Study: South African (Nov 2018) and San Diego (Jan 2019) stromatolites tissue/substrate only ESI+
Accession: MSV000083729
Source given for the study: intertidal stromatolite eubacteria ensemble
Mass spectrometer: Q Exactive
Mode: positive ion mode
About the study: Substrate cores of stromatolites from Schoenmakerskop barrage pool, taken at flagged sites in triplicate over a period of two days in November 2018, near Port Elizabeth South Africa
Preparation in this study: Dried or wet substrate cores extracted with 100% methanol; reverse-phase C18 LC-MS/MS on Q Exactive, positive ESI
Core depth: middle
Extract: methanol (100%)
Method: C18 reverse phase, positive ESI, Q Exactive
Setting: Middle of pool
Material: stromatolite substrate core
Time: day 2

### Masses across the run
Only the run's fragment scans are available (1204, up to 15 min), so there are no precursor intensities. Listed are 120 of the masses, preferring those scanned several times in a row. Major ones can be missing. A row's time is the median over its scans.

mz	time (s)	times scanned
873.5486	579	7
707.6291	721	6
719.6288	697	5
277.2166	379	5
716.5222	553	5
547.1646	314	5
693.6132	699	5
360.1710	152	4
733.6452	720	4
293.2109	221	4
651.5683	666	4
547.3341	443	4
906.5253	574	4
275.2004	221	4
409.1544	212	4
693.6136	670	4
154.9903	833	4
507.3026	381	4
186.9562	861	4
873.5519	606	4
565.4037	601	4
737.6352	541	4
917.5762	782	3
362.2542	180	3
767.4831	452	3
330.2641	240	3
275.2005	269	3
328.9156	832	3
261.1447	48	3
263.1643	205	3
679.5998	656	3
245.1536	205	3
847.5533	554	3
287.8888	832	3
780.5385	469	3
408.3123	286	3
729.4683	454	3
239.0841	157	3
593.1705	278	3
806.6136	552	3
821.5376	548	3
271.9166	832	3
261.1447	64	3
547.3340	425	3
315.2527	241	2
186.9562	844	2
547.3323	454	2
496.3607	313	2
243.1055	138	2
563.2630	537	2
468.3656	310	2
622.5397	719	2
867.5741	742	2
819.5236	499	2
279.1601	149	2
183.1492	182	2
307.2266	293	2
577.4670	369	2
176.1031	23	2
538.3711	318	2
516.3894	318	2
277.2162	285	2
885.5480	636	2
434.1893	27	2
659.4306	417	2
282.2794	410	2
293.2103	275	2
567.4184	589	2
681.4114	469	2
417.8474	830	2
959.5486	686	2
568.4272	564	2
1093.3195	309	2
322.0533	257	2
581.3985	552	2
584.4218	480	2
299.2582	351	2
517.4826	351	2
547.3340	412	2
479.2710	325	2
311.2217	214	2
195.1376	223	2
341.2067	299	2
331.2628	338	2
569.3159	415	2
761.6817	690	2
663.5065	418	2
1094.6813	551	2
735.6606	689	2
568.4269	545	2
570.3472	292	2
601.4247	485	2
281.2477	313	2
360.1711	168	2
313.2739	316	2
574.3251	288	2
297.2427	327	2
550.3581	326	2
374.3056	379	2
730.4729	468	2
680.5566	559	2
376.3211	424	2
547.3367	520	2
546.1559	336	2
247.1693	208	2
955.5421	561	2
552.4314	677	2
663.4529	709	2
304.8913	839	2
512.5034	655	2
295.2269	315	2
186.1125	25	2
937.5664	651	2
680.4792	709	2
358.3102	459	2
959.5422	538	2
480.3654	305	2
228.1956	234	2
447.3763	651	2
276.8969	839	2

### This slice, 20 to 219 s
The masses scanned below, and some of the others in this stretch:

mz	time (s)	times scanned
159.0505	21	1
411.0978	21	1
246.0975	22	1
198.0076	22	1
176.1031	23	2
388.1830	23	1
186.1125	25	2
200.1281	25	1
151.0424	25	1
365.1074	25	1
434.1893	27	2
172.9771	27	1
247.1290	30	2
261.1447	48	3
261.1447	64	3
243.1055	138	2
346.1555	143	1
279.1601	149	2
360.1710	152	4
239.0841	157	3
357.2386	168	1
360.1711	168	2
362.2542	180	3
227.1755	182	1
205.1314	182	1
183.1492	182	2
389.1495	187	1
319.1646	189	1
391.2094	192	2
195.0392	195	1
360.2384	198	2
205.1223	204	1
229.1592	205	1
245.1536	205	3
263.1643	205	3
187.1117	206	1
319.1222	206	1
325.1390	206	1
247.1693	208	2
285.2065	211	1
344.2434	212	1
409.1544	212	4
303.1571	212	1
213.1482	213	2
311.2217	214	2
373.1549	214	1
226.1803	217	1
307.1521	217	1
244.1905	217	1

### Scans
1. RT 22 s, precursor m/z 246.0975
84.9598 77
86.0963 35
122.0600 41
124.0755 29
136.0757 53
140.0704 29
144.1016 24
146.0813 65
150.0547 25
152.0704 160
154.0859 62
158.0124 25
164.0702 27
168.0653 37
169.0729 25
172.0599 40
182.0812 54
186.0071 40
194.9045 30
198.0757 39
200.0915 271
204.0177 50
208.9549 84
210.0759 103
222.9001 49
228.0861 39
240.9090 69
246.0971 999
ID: Ion C10H16NO6+, likely [M+H]+ of C10H15NO6; structure open.
Chance of each structure for C10H15NO6 [M+H]+: 0.53 Mycosporine glycine, COC1=C(NCC(=O)O)CC(O)(CO)CC1=O | 0.47 none of these
Annotated peaks: 246.0971 C10H16NO6+ (precursor) | 228.0861 C10H14NO5+ loss of H2O | 210.0759 C10H12NO4+ loss of 2 H2O | 200.0915 C9H14NO4+ loss of CH2O2 | 198.0757 C9H12NO4+ loss of CH4O2 | 182.0812 C9H12NO3+ loss of CH2O2 + H2O | 172.0599 C7H10NO4+ loss of C3H6O2 | 168.0653 C8H10NO3+ loss of C2H6O3 | 164.0702 C9H10NO2+ | 154.0859 C8H12NO2+ loss of C2H4O4 | 152.0704 C8H10NO2+ loss of C2H6O4 | 150.0547 C8H8NO2+ | 146.0813 C6H12NO3+ | 144.1016 C7H14NO2+ | 140.0704 C7H10NO2+ | 136.0757 C8H10NO+ | 124.0755 C7H10NO+ | 122.0600 C7H8NO+ | 86.0963 C5H12N+

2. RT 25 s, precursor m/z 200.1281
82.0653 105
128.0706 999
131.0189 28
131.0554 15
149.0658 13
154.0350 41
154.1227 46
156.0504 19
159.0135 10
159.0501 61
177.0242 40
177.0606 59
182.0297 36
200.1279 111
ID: Ion C10H18NO3+, likely [M+H]+ of C10H17NO3; structure open. This scan alone may not settle the call.
Chance of each structure for C10H17NO3 [M+H]+: 0.15 CCC(=O)CC1CCCC(C(=O)O)N1 (in silico) | 0.85 none of these
Annotated peaks: 200.1279 C10H18NO3+ (precursor) | 154.1227 C9H16NO+ loss of CH2O2 | 128.0706 C6H10NO2+ loss of C4H8O | 82.0653 C5H8N+

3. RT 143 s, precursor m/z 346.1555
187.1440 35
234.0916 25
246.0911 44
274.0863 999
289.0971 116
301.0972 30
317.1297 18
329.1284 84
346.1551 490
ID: Ion C21H20N3O2+, likely [M+H]+ of C21H19N3O2; structure open.
Annotated peaks: 346.1551 C21H20N3O2+ (precursor) | 329.1284 C21H17N2O2+ loss of NH3 | 289.0971 C18H13N2O2+ loss of C3H7N | 274.0863 C18H12NO2+ loss of C3H8N2 | 246.0911 C17H12NO+

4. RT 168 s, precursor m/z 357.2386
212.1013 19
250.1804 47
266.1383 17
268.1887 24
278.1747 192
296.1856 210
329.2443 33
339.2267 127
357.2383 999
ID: Composition C18H33N2O5+; not identified further.
Annotated peaks: 357.2383 C18H33N2O5+ (precursor) | 339.2267 C18H31N2O4+ loss of H2O | 329.2443 C17H33N2O4+ loss of CO | 296.1856 C16H26NO4+ loss of C2H7NO | 278.1747 C16H24NO3+ | 250.1804 C15H24NO2+

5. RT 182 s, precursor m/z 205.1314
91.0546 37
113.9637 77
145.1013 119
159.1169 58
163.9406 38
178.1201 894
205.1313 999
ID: Composition C10H18N2NaO+; not identified further.
Annotated peaks: 205.1313 C10H18N2NaO+ (precursor) | 178.1201 C9H17NNaO+ loss of HCN | 91.0546 C7H7+

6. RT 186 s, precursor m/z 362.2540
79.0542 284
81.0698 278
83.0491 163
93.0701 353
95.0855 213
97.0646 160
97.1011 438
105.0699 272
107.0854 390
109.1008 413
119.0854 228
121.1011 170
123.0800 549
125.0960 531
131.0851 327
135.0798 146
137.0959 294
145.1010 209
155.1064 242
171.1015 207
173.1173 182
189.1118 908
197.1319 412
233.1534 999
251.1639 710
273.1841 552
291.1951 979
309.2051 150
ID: Ion C18H36NO6+, likely [M+NH4]+ of C18H32O6; structure open.
Chance of each structure for C18H32O6 [M+NH4]+: 0.06 FA 18:2+4O, CCC(O)C1CC(O)C(C=CC(O)CCCCCCCC(=O)O)O1 | 0.05 delta14-10-PhytoF, CCC(O)C=CC1OC(C(O)CCCCCCCC(=O)O)CC1O | 0.04 delta14-9-PhytoF, CCC(O)C=CC(O)C1CC(O)C(CCCCCCCC(=O)O)O1 | 0.03 delta10-13-PhytoF, CCC1OC(C(O)C=CC(O)CCCCCCCC(=O)O)CC1O | 0.82 none of these
Annotated peaks: 309.2051 C18H29O4+ loss of 2 H2O + NH3 | 291.1951 C18H27O3+ | 273.1841 C18H25O2+ | 251.1639 C15H23O3+ | 233.1534 C15H21O2+ | 197.1319 C15H17+ | 189.1118 C9H17O4+ | 173.1173 C9H17O3+ | 171.1015 C9H15O3+ | 155.1064 C9H15O2+ | 145.1010 C11H13+ | 137.0959 C9H13O+ | 135.0798 C9H11O+ | 131.0851 C10H11+ | 125.0960 C8H13O+ | 123.0800 C8H11O+ | 121.1011 C9H13+ | 119.0854 C9H11+ | 109.1008 C8H13+ | 107.0854 C8H11+ | 105.0699 C8H9+ | 97.1011 C7H13+ | 97.0646 C6H9O+ | 95.0855 C7H11+ | 93.0701 C7H9+ | 83.0491 C5H7O+ | 81.0698 C6H9+ | 79.0542 C6H7+

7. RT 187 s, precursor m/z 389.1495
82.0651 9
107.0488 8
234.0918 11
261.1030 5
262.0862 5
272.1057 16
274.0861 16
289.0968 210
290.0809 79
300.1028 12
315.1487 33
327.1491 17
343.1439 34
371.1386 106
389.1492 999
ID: Composition C23H21N2O4+; not identified further.
Annotated peaks: 389.1492 C23H21N2O4+ (precursor) | 371.1386 C23H19N2O3+ loss of H2O | 343.1439 C22H19N2O2+ loss of CH2O2 | 327.1491 C22H19N2O+ loss of CH2O3 | 315.1487 C21H19N2O+ loss of C2H2O3 | 300.1028 C20H14NO2+ loss of C3H7NO2 | 290.0809 C18H12NO3+ loss of C5H9NO | 289.0968 C18H13N2O2+ | 274.0861 C18H12NO2+ | 272.1057 C19H14NO+ | 234.0918 C16H12NO+ | 82.0651 C5H8N+

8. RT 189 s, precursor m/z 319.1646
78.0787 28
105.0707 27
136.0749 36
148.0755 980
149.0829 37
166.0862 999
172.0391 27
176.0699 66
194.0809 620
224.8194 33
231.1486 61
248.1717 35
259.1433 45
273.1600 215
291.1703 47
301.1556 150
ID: Ion C17H23N2O4+, likely [M+H]+ of C17H22N2O4; structure open.
Annotated peaks: 301.1556 C17H21N2O3+ loss of H2O | 291.1703 C16H23N2O3+ loss of CO | 273.1600 C16H21N2O2+ loss of CH2O2 | 259.1433 C15H19N2O2+ loss of C2H4O2 | 231.1486 C14H19N2O+ loss of C3H4O3 | 194.0809 C10H12NO3+ | 176.0699 C10H10NO2+ | 166.0862 C9H12NO2+ | 148.0755 C9H10NO+

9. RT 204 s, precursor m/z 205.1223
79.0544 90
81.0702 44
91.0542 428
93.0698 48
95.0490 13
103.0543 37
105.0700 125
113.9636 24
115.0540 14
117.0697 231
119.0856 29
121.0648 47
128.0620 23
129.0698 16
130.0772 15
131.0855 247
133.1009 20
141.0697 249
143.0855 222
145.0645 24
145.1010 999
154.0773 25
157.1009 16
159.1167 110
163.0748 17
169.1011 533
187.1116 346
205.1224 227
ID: Composition C13H17O2+; not identified further.
Annotated peaks: 205.1224 C13H17O2+ (precursor) | 187.1116 C13H15O+ loss of H2O | 169.1011 C13H13+ loss of 2 H2O | 159.1167 C12H15+ loss of CH2O2 | 145.1010 C11H13+ loss of C2H4O2 | 143.0855 C11H11+ loss of C2H6O2 | 141.0697 C11H9+ | 131.0855 C10H11+ loss of C3H6O2 | 121.0648 C8H9O+ loss of C5H8O | 117.0697 C9H9+ loss of C4H8O2 | 105.0700 C8H9+ | 93.0698 C7H9+ | 91.0542 C7H7+ | 81.0702 C6H9+ | 79.0544 C6H7+

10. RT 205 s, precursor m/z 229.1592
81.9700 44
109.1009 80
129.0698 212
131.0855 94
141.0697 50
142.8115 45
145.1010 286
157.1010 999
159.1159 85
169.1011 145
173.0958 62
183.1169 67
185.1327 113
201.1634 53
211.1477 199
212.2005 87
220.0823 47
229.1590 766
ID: Composition C16H21O+; not identified further.
Annotated peaks: 229.1590 C16H21O+ (precursor) | 211.1477 C16H19+ loss of H2O | 201.1634 C15H21+ loss of CO | 185.1327 C14H17+ loss of C2H4O | 183.1169 C14H15+ loss of C2H6O | 173.0958 C12H13O+ loss of C4H8 | 169.1011 C13H13+ loss of C3H8O | 159.1159 C12H15+ loss of C4H6O | 157.1010 C12H13+ loss of C4H8O | 145.1010 C11H13+ loss of C5H8O | 141.0697 C11H9+ loss of C5H12O | 131.0855 C10H11+ loss of C6H10O | 129.0698 C10H9+ | 109.1009 C8H13+

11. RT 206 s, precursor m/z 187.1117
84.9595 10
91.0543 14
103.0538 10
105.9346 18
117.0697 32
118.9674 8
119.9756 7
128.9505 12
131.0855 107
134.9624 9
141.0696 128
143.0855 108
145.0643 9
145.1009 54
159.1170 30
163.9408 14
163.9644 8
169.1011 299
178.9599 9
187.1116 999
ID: Composition C13H15O+; not identified further.
Annotated peaks: 187.1116 C13H15O+ (precursor) | 169.1011 C13H13+ loss of H2O | 159.1170 C12H15+ loss of CO | 145.1009 C11H13+ loss of C2H2O | 143.0855 C11H11+ loss of C2H4O | 141.0696 C11H9+ loss of C2H6O | 131.0855 C10H11+ loss of C3H4O | 117.0697 C9H9+ loss of C4H6O | 91.0543 C7H7+ loss of C6H8O

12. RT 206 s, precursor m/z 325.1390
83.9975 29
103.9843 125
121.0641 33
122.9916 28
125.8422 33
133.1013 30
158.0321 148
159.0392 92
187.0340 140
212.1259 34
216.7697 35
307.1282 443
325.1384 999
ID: Losses from the precursor: H2O to 307.1282. Low-mass fragments fit 133.1013 C10H13+.

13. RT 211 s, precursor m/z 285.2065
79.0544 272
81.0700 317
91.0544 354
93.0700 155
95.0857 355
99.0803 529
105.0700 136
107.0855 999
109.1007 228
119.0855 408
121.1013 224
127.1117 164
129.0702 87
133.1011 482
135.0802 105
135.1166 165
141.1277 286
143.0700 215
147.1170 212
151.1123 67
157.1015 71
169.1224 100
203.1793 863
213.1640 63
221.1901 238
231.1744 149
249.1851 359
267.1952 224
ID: Ion C16H29O4+, likely [M+H]+ of C16H28O4; structure open.
Annotated peaks: 267.1952 C16H27O3+ loss of H2O | 249.1851 C16H25O2+ loss of 2 H2O | 231.1744 C16H23O+ loss of 3 H2O | 221.1901 C15H25O+ loss of CH2O2 + H2O | 213.1640 C16H21+ | 203.1793 C15H23+ | 169.1224 C10H17O2+ | 151.1123 C10H15O+ | 147.1170 C11H15+ | 143.0700 C7H11O3+ | 141.1277 C9H17O+ | 135.1166 C10H15+ | 135.0802 C9H11O+ | 133.1011 C10H13+ | 129.0702 C10H9+ | 127.1117 C8H15O+ | 121.1013 C9H13+ | 119.0855 C9H11+ | 109.1007 C8H13+ | 107.0855 C8H11+ | 105.0700 C8H9+ | 99.0803 C6H11O+ | 95.0857 C7H11+ | 93.0700 C7H9+ | 91.0544 C7H7+ | 81.0700 C6H9+ | 79.0544 C6H7+

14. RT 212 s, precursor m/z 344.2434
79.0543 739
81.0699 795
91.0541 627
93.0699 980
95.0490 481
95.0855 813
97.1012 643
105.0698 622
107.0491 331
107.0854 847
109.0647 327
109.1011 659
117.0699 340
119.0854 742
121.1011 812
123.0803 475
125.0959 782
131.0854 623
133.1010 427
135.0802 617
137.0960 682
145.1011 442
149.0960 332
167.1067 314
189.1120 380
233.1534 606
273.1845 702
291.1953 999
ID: A weak lead: FA 18:3;O3, C18H30O5, [M+NH4]+.
Annotated peaks: 291.1953 C18H27O3+ loss of 2 H2O + NH3 | 273.1845 C18H25O2+ | 233.1534 C15H21O2+ | 189.1120 C9H17O4+ | 167.1067 C10H15O2+ | 149.0960 C10H13O+ | 145.1011 C11H13+ | 137.0960 C9H13O+ | 135.0802 C9H11O+ | 133.1010 C10H13+ | 131.0854 C10H11+ | 125.0959 C8H13O+ | 123.0803 C8H11O+ | 121.1011 C9H13+ | 119.0854 C9H11+ | 117.0699 C9H9+ | 109.1011 C8H13+ | 109.0647 C7H9O+ | 107.0854 C8H11+ | 107.0491 C7H7O+ | 105.0698 C8H9+ | 97.1012 C7H13+ | 95.0855 C7H11+ | 95.0490 C6H7O+ | 93.0699 C7H9+ | 91.0541 C7H7+ | 81.0699 C6H9+ | 79.0543 C6H7+

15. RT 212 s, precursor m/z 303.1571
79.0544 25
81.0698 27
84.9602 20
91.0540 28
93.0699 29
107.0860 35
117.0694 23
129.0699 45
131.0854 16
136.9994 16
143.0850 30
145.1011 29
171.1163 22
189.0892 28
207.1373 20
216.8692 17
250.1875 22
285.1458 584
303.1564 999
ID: Tentative composition C16H24NaO4+.
Annotated peaks: 303.1564 C16H24NaO4+ (precursor) | 285.1458 C16H22NaO3+ loss of H2O | 189.0892 C10H14NaO2+ | 145.1011 C11H13+ | 143.0850 C11H11+ | 129.0699 C10H9+ | 107.0860 C8H11+ | 93.0699 C7H9+ | 91.0540 C7H7+ | 81.0698 C6H9+ | 79.0544 C6H7+

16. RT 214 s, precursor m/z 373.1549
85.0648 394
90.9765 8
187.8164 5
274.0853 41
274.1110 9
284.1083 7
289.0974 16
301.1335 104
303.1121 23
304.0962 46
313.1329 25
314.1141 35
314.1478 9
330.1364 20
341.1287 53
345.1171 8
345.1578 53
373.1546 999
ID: Losses from the precursor: CH4O to 341.1287. Formula candidates: C23H21N2O3+ 0.75. If right, neutral C23H20N2O3, [M+H]+. If C23H21N2O3+: assigned product ions: 341.1287 C22H17N2O2+, 313.1329 C21H17N2O+, 304.0962 C19H14NO3+, 303.1121 C19H15N2O2+, 301.1335 C20H17N2O+, 289.0974 C18H13N2O2+, 274.0853 C18H12NO2+, 85.0648 C5H9O+.

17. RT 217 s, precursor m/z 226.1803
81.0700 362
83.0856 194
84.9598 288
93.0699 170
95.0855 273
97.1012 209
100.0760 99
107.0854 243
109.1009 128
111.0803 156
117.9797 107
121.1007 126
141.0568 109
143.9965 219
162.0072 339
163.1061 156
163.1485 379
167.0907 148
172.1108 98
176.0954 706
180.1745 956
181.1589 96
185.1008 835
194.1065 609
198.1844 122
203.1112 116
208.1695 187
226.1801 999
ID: Tentative composition C13H24NO2+.

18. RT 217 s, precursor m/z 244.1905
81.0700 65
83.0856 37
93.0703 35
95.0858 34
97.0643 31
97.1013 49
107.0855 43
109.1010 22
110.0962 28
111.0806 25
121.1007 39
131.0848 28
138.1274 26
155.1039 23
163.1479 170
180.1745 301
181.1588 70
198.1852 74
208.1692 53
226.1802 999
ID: Ion C13H26NO3+, likely [M+H]+ of C13H25NO3; structure open. Likely class: Fatty Acyls.
Chance of each structure for C13H25NO3 [M+H]+: 0.21 13-amino-13-oxotridecanoic acid, NC(=O)CCCCCCCCCCCC(=O)O (in silico) | 0.79 none of these
Annotated peaks: 226.1802 C13H24NO2+ loss of H2O | 208.1692 C13H22NO+ loss of 2 H2O | 198.1852 C12H24NO+ loss of CH2O2 | 181.1588 C12H21O+ loss of CH5NO2 | 180.1745 C12H22N+ loss of CH2O2 + H2O | 163.1479 C12H19+ | 107.0855 C8H11+ | 97.1013 C7H13+ | 81.0700 C6H9+

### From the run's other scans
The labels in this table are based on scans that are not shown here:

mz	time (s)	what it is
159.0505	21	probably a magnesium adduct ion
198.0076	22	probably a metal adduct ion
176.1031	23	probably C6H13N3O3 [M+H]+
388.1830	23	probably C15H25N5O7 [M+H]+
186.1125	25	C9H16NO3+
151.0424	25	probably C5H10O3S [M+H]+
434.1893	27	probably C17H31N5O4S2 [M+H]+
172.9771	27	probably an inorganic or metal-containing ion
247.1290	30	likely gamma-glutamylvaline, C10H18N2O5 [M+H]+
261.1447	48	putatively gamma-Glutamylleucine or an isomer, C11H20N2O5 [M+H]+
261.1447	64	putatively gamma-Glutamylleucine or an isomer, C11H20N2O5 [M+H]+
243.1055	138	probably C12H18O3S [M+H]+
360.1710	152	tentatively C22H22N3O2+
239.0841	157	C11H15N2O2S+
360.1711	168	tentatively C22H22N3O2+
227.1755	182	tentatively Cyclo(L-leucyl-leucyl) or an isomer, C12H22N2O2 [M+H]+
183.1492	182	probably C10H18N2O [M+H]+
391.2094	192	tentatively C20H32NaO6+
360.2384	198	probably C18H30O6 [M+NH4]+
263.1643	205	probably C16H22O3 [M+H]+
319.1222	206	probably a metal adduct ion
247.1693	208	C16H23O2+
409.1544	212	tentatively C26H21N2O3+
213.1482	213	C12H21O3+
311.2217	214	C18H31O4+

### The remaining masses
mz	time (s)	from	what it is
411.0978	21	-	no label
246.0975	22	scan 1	probably C10H15NO6 [M+H]+
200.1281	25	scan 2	probably C10H17NO3 [M+H]+
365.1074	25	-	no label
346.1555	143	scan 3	probably C21H19N3O2 [M+H]+
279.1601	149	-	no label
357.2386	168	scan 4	C18H33N2O5+
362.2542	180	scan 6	probably C18H32O6 [M+NH4]+
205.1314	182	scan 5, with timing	probably [M+Na]+ of the molecule that gives 183.1492 (C10H18N2O)
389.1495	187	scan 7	C23H21N2O4+
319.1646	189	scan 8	probably C17H22N2O4 [M+H]+
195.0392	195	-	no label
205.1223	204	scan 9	C13H17O2+
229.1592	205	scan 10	C16H21O+
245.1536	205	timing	probably [M+H-H2O]+ of the molecule that gives 263.1643 (C16H22O3)
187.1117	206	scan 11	C13H15O+
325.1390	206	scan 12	no label
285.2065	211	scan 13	probably C16H28O4 [M+H]+
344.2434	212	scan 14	tentatively FA 18:3;O3, C18H30O5 [M+NH4]+
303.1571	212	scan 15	tentatively C16H24NaO4+
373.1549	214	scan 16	no label
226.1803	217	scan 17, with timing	probably [M+H-H2O]+ of the molecule that gives 244.1905 (C13H25NO3)
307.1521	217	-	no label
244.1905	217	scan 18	probably C13H25NO3 [M+H]+

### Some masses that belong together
- At 182 s, 2 masses probably come from one molecule, C10H18N2O: 183.1492 [M+H]+ and 205.1314 [M+Na]+.
- At 205 s, 2 masses probably come from one molecule, C16H22O3: 263.1643 [M+H]+ and 245.1536 [M+H-H2O]+.
- At 217 s, 2 masses probably come from one molecule, C13H25NO3: 244.1905 [M+H]+ and 226.1803 [M+H-H2O]+.